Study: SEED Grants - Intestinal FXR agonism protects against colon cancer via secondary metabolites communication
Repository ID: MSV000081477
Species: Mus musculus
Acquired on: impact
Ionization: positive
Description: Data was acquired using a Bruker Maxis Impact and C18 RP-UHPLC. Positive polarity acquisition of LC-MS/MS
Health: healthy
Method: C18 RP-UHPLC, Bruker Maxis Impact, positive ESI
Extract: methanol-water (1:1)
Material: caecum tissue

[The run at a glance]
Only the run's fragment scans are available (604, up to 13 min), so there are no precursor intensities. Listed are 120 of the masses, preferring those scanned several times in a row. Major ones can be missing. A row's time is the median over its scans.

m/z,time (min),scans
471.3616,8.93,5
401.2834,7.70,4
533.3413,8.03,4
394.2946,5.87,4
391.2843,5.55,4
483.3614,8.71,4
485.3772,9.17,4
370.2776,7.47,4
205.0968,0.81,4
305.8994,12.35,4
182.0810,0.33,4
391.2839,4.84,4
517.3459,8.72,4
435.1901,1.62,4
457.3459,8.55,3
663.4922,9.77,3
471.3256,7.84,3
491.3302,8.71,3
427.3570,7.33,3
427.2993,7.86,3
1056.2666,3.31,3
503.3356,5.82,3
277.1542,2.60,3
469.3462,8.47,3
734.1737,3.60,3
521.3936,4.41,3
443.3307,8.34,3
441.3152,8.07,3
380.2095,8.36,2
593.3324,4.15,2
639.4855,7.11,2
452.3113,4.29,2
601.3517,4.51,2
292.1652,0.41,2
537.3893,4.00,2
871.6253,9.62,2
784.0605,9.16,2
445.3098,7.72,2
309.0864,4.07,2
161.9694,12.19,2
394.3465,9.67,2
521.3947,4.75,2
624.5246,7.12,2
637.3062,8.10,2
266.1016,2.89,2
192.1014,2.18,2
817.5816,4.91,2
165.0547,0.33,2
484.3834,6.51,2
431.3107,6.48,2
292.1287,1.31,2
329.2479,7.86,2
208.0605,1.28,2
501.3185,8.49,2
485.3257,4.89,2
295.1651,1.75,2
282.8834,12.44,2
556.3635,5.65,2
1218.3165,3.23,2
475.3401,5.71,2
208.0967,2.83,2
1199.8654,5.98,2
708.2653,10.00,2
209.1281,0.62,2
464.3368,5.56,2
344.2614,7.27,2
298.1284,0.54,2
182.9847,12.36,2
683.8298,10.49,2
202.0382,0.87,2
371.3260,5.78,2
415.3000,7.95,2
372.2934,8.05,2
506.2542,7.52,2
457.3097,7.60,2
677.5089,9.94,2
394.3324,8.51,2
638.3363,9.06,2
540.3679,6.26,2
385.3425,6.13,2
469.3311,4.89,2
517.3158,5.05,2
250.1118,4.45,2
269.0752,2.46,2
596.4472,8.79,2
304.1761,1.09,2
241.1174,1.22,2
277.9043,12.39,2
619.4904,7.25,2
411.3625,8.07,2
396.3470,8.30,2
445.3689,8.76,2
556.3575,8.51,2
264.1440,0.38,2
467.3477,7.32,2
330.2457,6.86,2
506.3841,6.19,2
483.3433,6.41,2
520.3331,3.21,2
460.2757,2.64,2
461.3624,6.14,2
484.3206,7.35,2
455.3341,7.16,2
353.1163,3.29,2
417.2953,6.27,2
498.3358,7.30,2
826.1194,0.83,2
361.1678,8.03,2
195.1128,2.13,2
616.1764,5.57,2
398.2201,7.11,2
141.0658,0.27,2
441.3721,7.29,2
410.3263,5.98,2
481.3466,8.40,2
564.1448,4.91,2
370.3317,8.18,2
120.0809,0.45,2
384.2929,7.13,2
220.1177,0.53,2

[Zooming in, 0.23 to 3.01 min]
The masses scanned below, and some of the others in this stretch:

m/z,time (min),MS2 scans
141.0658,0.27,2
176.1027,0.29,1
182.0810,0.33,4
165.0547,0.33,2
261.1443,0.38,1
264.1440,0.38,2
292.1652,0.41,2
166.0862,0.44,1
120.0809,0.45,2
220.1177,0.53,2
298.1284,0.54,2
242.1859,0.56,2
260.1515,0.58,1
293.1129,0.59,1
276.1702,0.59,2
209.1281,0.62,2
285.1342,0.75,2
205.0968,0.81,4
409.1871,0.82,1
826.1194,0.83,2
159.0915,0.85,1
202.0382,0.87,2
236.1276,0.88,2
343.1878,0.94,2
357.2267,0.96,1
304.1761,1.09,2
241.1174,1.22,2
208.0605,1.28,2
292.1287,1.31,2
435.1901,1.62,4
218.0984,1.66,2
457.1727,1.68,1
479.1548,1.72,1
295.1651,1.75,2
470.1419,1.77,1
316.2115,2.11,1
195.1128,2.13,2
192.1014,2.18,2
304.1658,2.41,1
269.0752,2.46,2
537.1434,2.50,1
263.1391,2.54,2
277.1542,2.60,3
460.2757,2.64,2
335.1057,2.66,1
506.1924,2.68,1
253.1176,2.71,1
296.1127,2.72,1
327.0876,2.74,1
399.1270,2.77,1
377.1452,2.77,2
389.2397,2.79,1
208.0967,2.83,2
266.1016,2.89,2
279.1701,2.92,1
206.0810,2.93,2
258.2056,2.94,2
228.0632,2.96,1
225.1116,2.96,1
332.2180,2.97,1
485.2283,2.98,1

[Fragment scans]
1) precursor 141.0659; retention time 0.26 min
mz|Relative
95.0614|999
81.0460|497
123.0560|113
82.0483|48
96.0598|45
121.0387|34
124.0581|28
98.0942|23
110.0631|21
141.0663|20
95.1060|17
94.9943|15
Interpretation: The ion is C6H9N2O2+. A better scan would help confirm this.

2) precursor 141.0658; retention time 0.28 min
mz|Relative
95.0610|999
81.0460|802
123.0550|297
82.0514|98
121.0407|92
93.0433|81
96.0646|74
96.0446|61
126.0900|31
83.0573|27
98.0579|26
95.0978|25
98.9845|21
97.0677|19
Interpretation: C6H9N2O2+; most likely C6H8N2O2 as [M+H]+. No structure assigned. A better scan would help confirm this. (p = 0.92).
Possible structures for C6H8N2O2 [M+H]+ (probability): imidazole propionate, O=C(O)CCc1c[nH]cn1, p=0.32; 1-hydroxy-3-(1H-imidazol-4-yl)propan-2-one, O=C(CO)Cc1c[nH]cn1, p=0.03; none of these, p=0.65
Peaks: 123.0550 = C6H7N2O+ loss of H2O; 96.0446 = C5H6NO+ loss of CH3NO; 95.0610 = C5H7N2+ loss of CH2O2

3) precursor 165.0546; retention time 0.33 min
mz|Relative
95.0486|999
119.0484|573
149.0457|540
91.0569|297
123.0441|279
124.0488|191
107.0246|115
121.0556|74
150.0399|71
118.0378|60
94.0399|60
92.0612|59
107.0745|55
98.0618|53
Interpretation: The ion is C9H9O3+. A better scan would help confirm this. (p = 0.98).
Peaks: 123.0441 = C7H7O2+ loss of C2H2O; 119.0484 = C8H7O+ loss of CH2O2; 95.0486 = C6H7O+ loss of C3H2O2

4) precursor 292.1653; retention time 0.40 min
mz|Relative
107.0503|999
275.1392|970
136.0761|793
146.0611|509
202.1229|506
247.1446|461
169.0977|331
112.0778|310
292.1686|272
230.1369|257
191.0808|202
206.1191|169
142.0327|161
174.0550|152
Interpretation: C15H22N3O3+; most likely C15H21N3O3 as [M+H]+. No structure assigned. A better scan would help confirm this. (p = 0.75).
Peaks: 292.1686 = C15H22N3O3+ precursor; 275.1392 = C15H19N2O3+ loss of NH3; 247.1446 = C14H19N2O2+ loss of CH3NO; 202.1229 = C13H16NO+ loss of C2H6N2O2; 191.0808 = C10H11N2O2+; 174.0550 = C10H8NO2+; 169.0977 = C8H13N2O2+; 136.0761 = C8H10NO+

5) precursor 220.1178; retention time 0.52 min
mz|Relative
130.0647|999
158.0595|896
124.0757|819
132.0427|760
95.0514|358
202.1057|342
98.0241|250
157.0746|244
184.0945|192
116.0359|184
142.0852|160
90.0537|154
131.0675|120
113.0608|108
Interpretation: The ion is C9H18NO5+. A better scan would help confirm this.

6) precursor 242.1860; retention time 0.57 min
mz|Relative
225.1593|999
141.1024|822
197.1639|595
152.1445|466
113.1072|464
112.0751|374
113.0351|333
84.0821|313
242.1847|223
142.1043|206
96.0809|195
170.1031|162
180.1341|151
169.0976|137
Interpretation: C12H24N3O2+; most likely C12H23N3O2 as [M+H]+. No structure assigned. (p = 0.81).
Possible structures for C12H23N3O2 [M+H]+ (probability): 3-(4-aminobutyl)-6-(2-methylpropyl)piperazine-2,5-dione, CC(C)CC1NC(=O)C(CCCCN)NC1=O, p=0.24; 3-(4-aminobutyl)-6-[(2S)-butan-2-yl]piperazine-2,5-dione, CCC(C)C1NC(=O)C(CCCCN)NC1=O (in silico), p=0.06; none of these, p=0.70
Peaks: 242.1847 = C12H24N3O2+ precursor; 225.1593 = C12H21N2O2+ loss of NH3; 197.1639 = C11H21N2O+ loss of CH3NO; 169.0976 = C8H13N2O2+ loss of C4H11N; 141.1024 = C7H13N2O+; 113.1072 = C6H13N2+; 113.0351 = C4H5N2O2+; 112.0751 = C6H10NO+; 96.0809 = C6H10N+

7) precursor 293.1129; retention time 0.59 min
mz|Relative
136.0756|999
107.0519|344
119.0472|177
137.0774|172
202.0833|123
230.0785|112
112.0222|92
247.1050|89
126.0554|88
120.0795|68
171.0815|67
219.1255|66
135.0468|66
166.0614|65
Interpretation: C14H17N2O5+; most likely C14H16N2O5 as [M+H]+. No structure assigned. (p = 0.78).
Peaks: 136.0756 = C8H10NO+; 126.0554 = C6H8NO2+

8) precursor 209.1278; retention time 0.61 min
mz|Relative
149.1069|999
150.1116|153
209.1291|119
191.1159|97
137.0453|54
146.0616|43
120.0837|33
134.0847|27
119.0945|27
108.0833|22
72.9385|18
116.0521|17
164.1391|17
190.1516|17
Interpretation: The ion is C11H17N2O2+. A better scan would help confirm this. (p = 0.97).
Peaks: 209.1291 = C11H17N2O2+ precursor; 149.1069 = C9H13N2+ loss of C2H4O2

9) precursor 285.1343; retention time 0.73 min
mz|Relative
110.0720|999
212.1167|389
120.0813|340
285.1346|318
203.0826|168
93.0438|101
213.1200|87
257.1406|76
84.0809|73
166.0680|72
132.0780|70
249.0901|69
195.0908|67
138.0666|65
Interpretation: Best ion formula, uncertain: C15H17N4O2+. (p = 0.54). Likely class: Carboxylic acids and derivatives.
Possible structures for C15H16N4O2 [M+H]+ (probability): CYCLO(-HIS-PHE), O=C1NC(Cc2cnc[nH]2)C(=O)NC1Cc1ccccc1, p=0.34; none of these, p=0.66
Peaks: 285.1346 = C15H17N4O2+ precursor; 257.1406 = C14H17N4O+ loss of CO; 195.0908 = C13H11N2+ loss of C2H6N2O2; 138.0666 = C6H8N3O+; 120.0813 = C8H10N+; 110.0720 = C5H8N3+; 93.0438 = C5H5N2+; 84.0809 = C5H10N+

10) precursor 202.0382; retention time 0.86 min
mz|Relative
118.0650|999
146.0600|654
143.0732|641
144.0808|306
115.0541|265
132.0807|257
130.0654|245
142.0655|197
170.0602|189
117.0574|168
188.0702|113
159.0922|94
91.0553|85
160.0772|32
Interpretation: Formula: undetermined. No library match.

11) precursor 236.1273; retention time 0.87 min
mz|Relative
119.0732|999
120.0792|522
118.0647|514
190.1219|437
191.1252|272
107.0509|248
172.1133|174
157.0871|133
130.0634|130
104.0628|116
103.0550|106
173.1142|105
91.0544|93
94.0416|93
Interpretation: The ion is C13H18NO3+. A better scan would help confirm this. (p = 0.98).
Peaks: 190.1219 = C12H16NO+ loss of CH2O2; 119.0732 = C8H9N+•; 118.0647 = C8H8N+; 104.0628 = C8H8+•; 103.0550 = C8H7+; 91.0544 = C7H7+

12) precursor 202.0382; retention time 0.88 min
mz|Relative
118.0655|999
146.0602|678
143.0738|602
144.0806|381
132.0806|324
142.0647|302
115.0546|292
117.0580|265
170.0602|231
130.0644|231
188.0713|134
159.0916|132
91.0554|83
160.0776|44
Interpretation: Formula: undetermined. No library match.

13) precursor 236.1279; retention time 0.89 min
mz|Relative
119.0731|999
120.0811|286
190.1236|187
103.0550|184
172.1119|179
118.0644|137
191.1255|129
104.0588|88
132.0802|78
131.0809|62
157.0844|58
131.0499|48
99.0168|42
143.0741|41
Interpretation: The ion is C13H18NO3+. A better scan would help confirm this. (p = 0.98).
Peaks: 172.1119 = C12H14N+ loss of CH2O2 + H2O; 132.0802 = C9H10N+; 131.0499 = C9H7O+; 120.0811 = C8H10N+; 119.0731 = C8H9N+•; 118.0644 = C8H8N+; 103.0550 = C8H7+

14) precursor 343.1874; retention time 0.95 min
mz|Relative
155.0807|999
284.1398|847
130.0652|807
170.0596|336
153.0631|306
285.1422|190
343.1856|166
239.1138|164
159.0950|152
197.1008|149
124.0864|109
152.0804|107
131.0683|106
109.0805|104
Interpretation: Best ion formula, uncertain: C17H23N6O2+. (p = 0.70).
Possible structures for C17H22N6O2 [M+H]+ (probability): NC(N)=NCCCC1NC(=O)C(Cc2c[nH]c3ccccc23)NC1=O, p=0.10; none of these, p=0.90
Peaks: 343.1856 = C17H23N6O2+ precursor; 284.1398 = C16H18N3O2+ loss of CH5N3; 170.0596 = C11H8NO+; 155.0807 = C7H11N2O2+; 130.0652 = C9H8N+; 124.0864 = C6H10N3+

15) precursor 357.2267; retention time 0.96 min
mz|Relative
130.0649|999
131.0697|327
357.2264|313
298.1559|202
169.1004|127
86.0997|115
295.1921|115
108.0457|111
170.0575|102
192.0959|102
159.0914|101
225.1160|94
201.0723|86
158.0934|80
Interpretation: Low-mass fragments fit 159.0914 C10H11N2+, 130.0649 C9H8N+. Formula: undetermined. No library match.

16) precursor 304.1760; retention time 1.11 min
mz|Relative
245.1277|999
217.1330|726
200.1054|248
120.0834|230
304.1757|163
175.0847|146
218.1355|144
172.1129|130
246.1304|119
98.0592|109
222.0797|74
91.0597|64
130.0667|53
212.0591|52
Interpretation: Tentatively N=C(N)NCCCC1NC(=O)C(Cc2ccccc2)NC1=O or a related isomer (C15H21N5O2, [M+H]+). A better scan would help confirm this. (p = 0.69).
Peaks: 304.1757 = C15H22N5O2+ precursor; 245.1277 = C14H17N2O2+ loss of CH5N3; 217.1330 = C13H17N2O+ loss of C2H5N3O; 200.1054 = C11H12N4+•; 175.0847 = C8H9N5+•; 98.0592 = C5H8NO+

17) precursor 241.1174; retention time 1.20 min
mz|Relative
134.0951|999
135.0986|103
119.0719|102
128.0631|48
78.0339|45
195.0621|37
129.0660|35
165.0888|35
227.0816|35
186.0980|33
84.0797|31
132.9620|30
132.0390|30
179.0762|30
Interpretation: Best ion formula, uncertain: C11H17N2O4+. A better scan would help confirm this.

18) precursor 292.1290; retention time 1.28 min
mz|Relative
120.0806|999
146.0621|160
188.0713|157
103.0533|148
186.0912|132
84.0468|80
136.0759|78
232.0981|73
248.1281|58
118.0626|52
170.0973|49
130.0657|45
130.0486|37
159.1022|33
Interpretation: The ion is C14H18N3O4+. (p = 0.97). Likely class: Carboxylic acids and derivatives. A better scan would help confirm this.
Peaks: 188.0713 = C11H10NO2+; 186.0912 = C12H12NO+; 136.0759 = C8H10NO+; 130.0657 = C9H8N+; 120.0806 = C8H10N+; 103.0533 = C8H7+

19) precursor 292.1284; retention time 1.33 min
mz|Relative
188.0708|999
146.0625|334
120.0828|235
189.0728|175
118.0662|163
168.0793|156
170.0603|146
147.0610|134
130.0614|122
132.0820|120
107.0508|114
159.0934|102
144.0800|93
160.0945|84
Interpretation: Best ion formula, uncertain: C14H18N3O4+. A better scan would help confirm this.

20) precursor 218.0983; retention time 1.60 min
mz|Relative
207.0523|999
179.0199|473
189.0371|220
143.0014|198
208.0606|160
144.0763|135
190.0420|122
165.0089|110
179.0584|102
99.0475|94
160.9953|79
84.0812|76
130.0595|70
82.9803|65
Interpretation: Formula: undetermined. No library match.

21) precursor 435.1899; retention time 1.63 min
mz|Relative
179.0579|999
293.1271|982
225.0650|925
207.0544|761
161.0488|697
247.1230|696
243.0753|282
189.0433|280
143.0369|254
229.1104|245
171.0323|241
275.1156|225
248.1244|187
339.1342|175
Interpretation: Tentative formulas, best first: C17H31N4O7S+, score 0.12. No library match.

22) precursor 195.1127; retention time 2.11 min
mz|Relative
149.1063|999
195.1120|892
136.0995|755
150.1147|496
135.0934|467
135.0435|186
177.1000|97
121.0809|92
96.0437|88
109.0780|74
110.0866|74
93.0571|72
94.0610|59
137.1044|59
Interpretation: Best ion formula, uncertain: C10H15N2O2+. The call may need more than this one scan. (p = 0.80).
Peaks: 150.1147 = C9H14N2+•; 149.1063 = C9H13N2+ loss of CH2O2; 136.0995 = C8H12N2+•; 135.0435 = C8H7O2+ loss of C2H8N2; 96.0437 = C5H6NO+ loss of C5H9NO

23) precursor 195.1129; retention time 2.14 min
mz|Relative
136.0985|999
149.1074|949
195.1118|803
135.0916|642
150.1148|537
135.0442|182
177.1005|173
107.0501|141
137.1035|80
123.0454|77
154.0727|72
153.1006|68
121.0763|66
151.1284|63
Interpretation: Mass differences fit CH2O2 to 149.1074, C2H4O2 to 135.0916. Low-mass fragments fit 149.1074 C9H13N2+, 135.0916 C8H11N2+, 121.0763 C7H9N2+. Formula: undetermined. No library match.

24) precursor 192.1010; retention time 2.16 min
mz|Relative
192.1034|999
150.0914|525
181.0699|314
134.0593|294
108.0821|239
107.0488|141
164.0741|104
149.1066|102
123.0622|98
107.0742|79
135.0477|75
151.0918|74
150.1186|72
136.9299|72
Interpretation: Mass differences fit C2H2O to 150.0914. Low-mass fragments fit 150.0914 C9H12NO+. Formula: undetermined. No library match.

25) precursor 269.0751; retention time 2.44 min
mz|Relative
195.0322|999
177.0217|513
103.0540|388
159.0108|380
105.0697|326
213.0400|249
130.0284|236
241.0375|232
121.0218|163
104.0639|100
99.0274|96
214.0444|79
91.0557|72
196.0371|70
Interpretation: Low-mass fragments fit 103.0540 C8H7+. Formula: undetermined. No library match.

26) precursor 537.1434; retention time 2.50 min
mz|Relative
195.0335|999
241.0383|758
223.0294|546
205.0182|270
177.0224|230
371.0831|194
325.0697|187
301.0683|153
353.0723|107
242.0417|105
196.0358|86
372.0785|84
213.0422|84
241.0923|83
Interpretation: Formula: undetermined. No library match.

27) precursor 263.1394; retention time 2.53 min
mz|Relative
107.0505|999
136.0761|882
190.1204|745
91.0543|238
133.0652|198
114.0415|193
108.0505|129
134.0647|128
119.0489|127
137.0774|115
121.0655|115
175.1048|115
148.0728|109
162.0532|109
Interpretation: The ion is C14H19N2O3+.

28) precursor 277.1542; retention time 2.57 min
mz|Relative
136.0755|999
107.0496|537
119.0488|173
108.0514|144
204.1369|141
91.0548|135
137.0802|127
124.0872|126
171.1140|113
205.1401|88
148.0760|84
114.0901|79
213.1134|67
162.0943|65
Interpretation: C15H21N2O3+; most likely C15H20N2O3 as [M+H]+. No structure assigned. A better scan would help confirm this. (p = 0.77).
Possible structures for C15H20N2O3 [M+H]+ (probability): Cyclo(Tyr-Leu), CC(C)CC1NC(=O)C(Cc2ccc(O)cc2)NC1=O, p=0.17; CCC(C)C1NC(=O)C(Cc2ccc(O)cc2)NC1=O, p=0.04; none of these, p=0.79
Peaks: 148.0760 = C9H10NO+; 136.0755 = C8H10NO+; 119.0488 = C8H7O+; 107.0496 = C7H7O+; 91.0548 = C7H7+

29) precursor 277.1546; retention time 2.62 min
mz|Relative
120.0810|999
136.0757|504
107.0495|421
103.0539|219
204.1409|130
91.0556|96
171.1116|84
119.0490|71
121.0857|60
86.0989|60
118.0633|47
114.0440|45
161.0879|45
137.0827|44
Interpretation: Tentatively Cyclo(Tyr-Leu), CC(C)CC1NC(=O)C(Cc2ccc(O)cc2)NC1=O or a related isomer (C15H20N2O3, [M+H]+). (p = 0.65). Likely class: Carboxylic acids and derivatives.
Possible structures for C15H20N2O3 [M+H]+ (probability): Cyclo(Tyr-Leu), CC(C)CC1NC(=O)C(Cc2ccc(O)cc2)NC1=O, p=0.48; CCC(C)C1NC(=O)C(Cc2ccc(O)cc2)NC1=O, p=0.09; none of these, p=0.43
Peaks: 136.0757 = C8H10NO+; 120.0810 = C8H10N+; 119.0490 = C8H7O+; 107.0495 = C7H7O+; 103.0539 = C8H7+

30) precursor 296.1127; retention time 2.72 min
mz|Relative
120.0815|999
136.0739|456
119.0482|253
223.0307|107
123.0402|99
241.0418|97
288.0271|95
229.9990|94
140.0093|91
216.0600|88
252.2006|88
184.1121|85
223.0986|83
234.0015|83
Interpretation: Best ion formula, uncertain: C14H18NO6+. Another ion of the same compound would help confirm this. (p = 0.71).
Peaks: 184.1121 = C13H14N+; 120.0815 = C8H10N+; 119.0482 = C8H7O+

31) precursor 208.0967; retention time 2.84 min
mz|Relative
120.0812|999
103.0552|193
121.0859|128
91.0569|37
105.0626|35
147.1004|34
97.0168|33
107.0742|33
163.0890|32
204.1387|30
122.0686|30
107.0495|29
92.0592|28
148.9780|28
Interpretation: Likely N-acetylphenylalanine, CC(=O)NC(Cc1ccccc1)C(=O)O (C11H13NO3, [M+H]+). A better scan would help confirm this. (p = 0.77).
Possible structures for C11H13NO3 [M+H]+ (probability): N-acetylphenylalanine, CC(=O)NC(Cc1ccccc1)C(=O)O, p=0.77; none of these, p=0.23
Peaks: 120.0812 = C8H10N+ phenylalanine immonium

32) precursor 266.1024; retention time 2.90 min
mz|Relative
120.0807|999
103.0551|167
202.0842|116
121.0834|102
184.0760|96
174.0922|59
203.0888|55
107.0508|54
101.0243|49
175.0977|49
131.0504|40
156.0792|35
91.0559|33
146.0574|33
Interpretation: C13H16NO5+; most likely C13H15NO5 as [M+H]+. No structure assigned. A better scan would help confirm this. (p = 0.73).
Possible structures for C13H15NO5 [M+H]+ (probability): N-succinyl-phenylalanine, O=C(O)CCC(=O)NC(Cc1ccccc1)C(=O)O, p=0.35; COC(=O)C(Cc1ccccc1)NC(=O)CC(=O)O, p=0.03; CC(C(=O)O)C(=O)NC(Cc1ccccc1)C(=O)O, p=0.03; none of these, p=0.59
Peaks: 184.0760 = C12H10NO+; 120.0807 = C8H10N+

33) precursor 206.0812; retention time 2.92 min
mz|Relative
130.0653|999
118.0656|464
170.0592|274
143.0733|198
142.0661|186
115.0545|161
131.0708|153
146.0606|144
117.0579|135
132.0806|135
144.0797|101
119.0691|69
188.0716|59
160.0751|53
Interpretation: Level 2: Indolelactic acid | C11H11NO3 | [M+H]+ | O=C(O)C(O)Cc1c[nH]c2ccccc12.
Peaks: 170.0592 = C11H8NO+ loss of 2 H2O; 160.0751 = C10H10NO+ loss of CH2O2; 146.0606 = C9H8NO+ loss of C2H4O2; 144.0797 = C10H10N+ loss of CH2O3; 143.0733 = C10H9N+•; 132.0806 = C9H10N+ loss of C2H2O3; 130.0653 = C9H8N+ indolylmethyl (quinolinium); 118.0656 = C8H8N+ loss of C3H4O3; 117.0579 = C8H7N+•; 115.0545 = C9H7+ loss of C2H5NO3

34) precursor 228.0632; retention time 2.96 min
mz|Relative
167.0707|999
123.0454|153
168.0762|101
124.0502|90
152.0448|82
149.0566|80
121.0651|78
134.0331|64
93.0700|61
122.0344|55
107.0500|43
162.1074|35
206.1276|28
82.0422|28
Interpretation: Appears at about the same time as scan 33, and the two masses fit one molecule, C11H11NO3, as [M+H]+ there and [M+Na]+ here. Likely Indolelactic acid, O=C(O)C(O)Cc1c[nH]c2ccccc12 (C11H11NO3, [M+Na]+). Another ion of the same compound would help confirm this. (p = 0.84).
Peaks: 121.0651 = C8H9O+; 107.0500 = C7H7O+; 93.0700 = C7H9+

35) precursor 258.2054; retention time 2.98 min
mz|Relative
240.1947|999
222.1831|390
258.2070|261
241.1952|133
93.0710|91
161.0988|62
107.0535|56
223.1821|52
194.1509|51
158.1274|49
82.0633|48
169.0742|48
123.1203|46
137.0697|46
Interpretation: C14H28NO3+; most likely C14H27NO3 as [M+H]+. No structure assigned. (p = 0.75).
Peaks: 258.2070 = C14H28NO3+ precursor; 240.1947 = C14H26NO2+ loss of H2O

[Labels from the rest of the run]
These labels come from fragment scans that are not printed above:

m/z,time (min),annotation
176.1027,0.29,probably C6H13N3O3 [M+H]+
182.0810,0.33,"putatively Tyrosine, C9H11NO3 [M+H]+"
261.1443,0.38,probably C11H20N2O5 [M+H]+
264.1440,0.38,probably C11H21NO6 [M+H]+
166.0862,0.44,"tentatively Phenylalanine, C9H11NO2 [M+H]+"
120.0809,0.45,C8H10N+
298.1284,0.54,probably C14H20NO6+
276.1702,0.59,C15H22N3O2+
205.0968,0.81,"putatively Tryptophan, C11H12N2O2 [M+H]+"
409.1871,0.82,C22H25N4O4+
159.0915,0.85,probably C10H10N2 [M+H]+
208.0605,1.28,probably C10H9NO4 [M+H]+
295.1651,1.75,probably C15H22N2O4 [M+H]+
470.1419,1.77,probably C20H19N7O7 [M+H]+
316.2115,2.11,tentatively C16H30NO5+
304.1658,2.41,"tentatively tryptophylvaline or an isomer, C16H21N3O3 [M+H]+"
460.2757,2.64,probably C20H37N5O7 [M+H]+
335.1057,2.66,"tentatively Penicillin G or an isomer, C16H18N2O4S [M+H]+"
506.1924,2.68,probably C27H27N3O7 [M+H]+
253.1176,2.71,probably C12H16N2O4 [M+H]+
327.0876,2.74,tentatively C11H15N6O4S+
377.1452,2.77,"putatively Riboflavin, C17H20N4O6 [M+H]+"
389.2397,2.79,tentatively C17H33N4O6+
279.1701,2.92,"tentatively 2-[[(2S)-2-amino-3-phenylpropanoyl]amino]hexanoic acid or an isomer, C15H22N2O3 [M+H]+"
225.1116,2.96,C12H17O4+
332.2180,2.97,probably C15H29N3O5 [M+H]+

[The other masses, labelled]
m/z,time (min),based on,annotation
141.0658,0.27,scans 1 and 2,probably C6H8N2O2 [M+H]+
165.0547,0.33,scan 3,probably C9H9O3+
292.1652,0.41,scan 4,probably C15H21N3O3 [M+H]+
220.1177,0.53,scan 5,probably C9H18NO5+
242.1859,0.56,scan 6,probably C12H23N3O2 [M+H]+
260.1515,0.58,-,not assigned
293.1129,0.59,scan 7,probably C14H16N2O5 [M+H]+
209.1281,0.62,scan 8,probably C11H17N2O2+
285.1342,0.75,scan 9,tentatively C15H17N4O2+
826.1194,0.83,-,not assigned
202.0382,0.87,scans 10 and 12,not assigned
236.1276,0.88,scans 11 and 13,probably C13H18NO3+
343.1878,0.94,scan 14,tentatively C17H23N6O2+
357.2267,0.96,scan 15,not assigned
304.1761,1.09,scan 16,"tentatively N=C(N)NCCCC1NC(=O)C(Cc2ccccc2)NC1=O or an isomer, C15H21N5O2 [M+H]+"
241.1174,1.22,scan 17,tentatively C11H17N2O4+
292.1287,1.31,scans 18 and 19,probably C14H18N3O4+
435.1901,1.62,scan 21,not assigned
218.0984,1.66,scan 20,not assigned
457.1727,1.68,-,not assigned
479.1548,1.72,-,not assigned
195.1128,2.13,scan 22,tentatively C10H15N2O2+
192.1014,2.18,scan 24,not assigned
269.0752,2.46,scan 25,not assigned
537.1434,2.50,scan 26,not assigned
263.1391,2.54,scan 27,probably C14H19N2O3+
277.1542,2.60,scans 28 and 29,"tentatively Cyclo(Tyr-Leu) or an isomer, C15H20N2O3 [M+H]+"
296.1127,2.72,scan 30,tentatively C14H18NO6+
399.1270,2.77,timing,probably [M+Na]+ of the molecule that gives 377.1452 (putatively Riboflavin)
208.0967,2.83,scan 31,"likely N-acetylphenylalanine, C11H13NO3 [M+H]+"
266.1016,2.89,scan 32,probably C13H15NO5 [M+H]+
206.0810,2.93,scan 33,"putatively Indolelactic acid, C11H11NO3 [M+H]+"
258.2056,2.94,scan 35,probably C14H27NO3 [M+H]+
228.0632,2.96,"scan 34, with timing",probably [M+Na]+ of the molecule that gives 206.0810 (putatively Indolelactic acid)
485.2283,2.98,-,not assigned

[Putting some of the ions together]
- At 2.77 min, 2 masses probably come from one molecule, putatively Riboflavin (C17H20N4O6): 377.1452 [M+H]+ and 399.1270 [M+Na]+.
- At 2.93 min, 2 masses probably come from one molecule, putatively Indolelactic acid (C11H11NO3): 206.0810 [M+H]+ and 228.0632 [M+Na]+.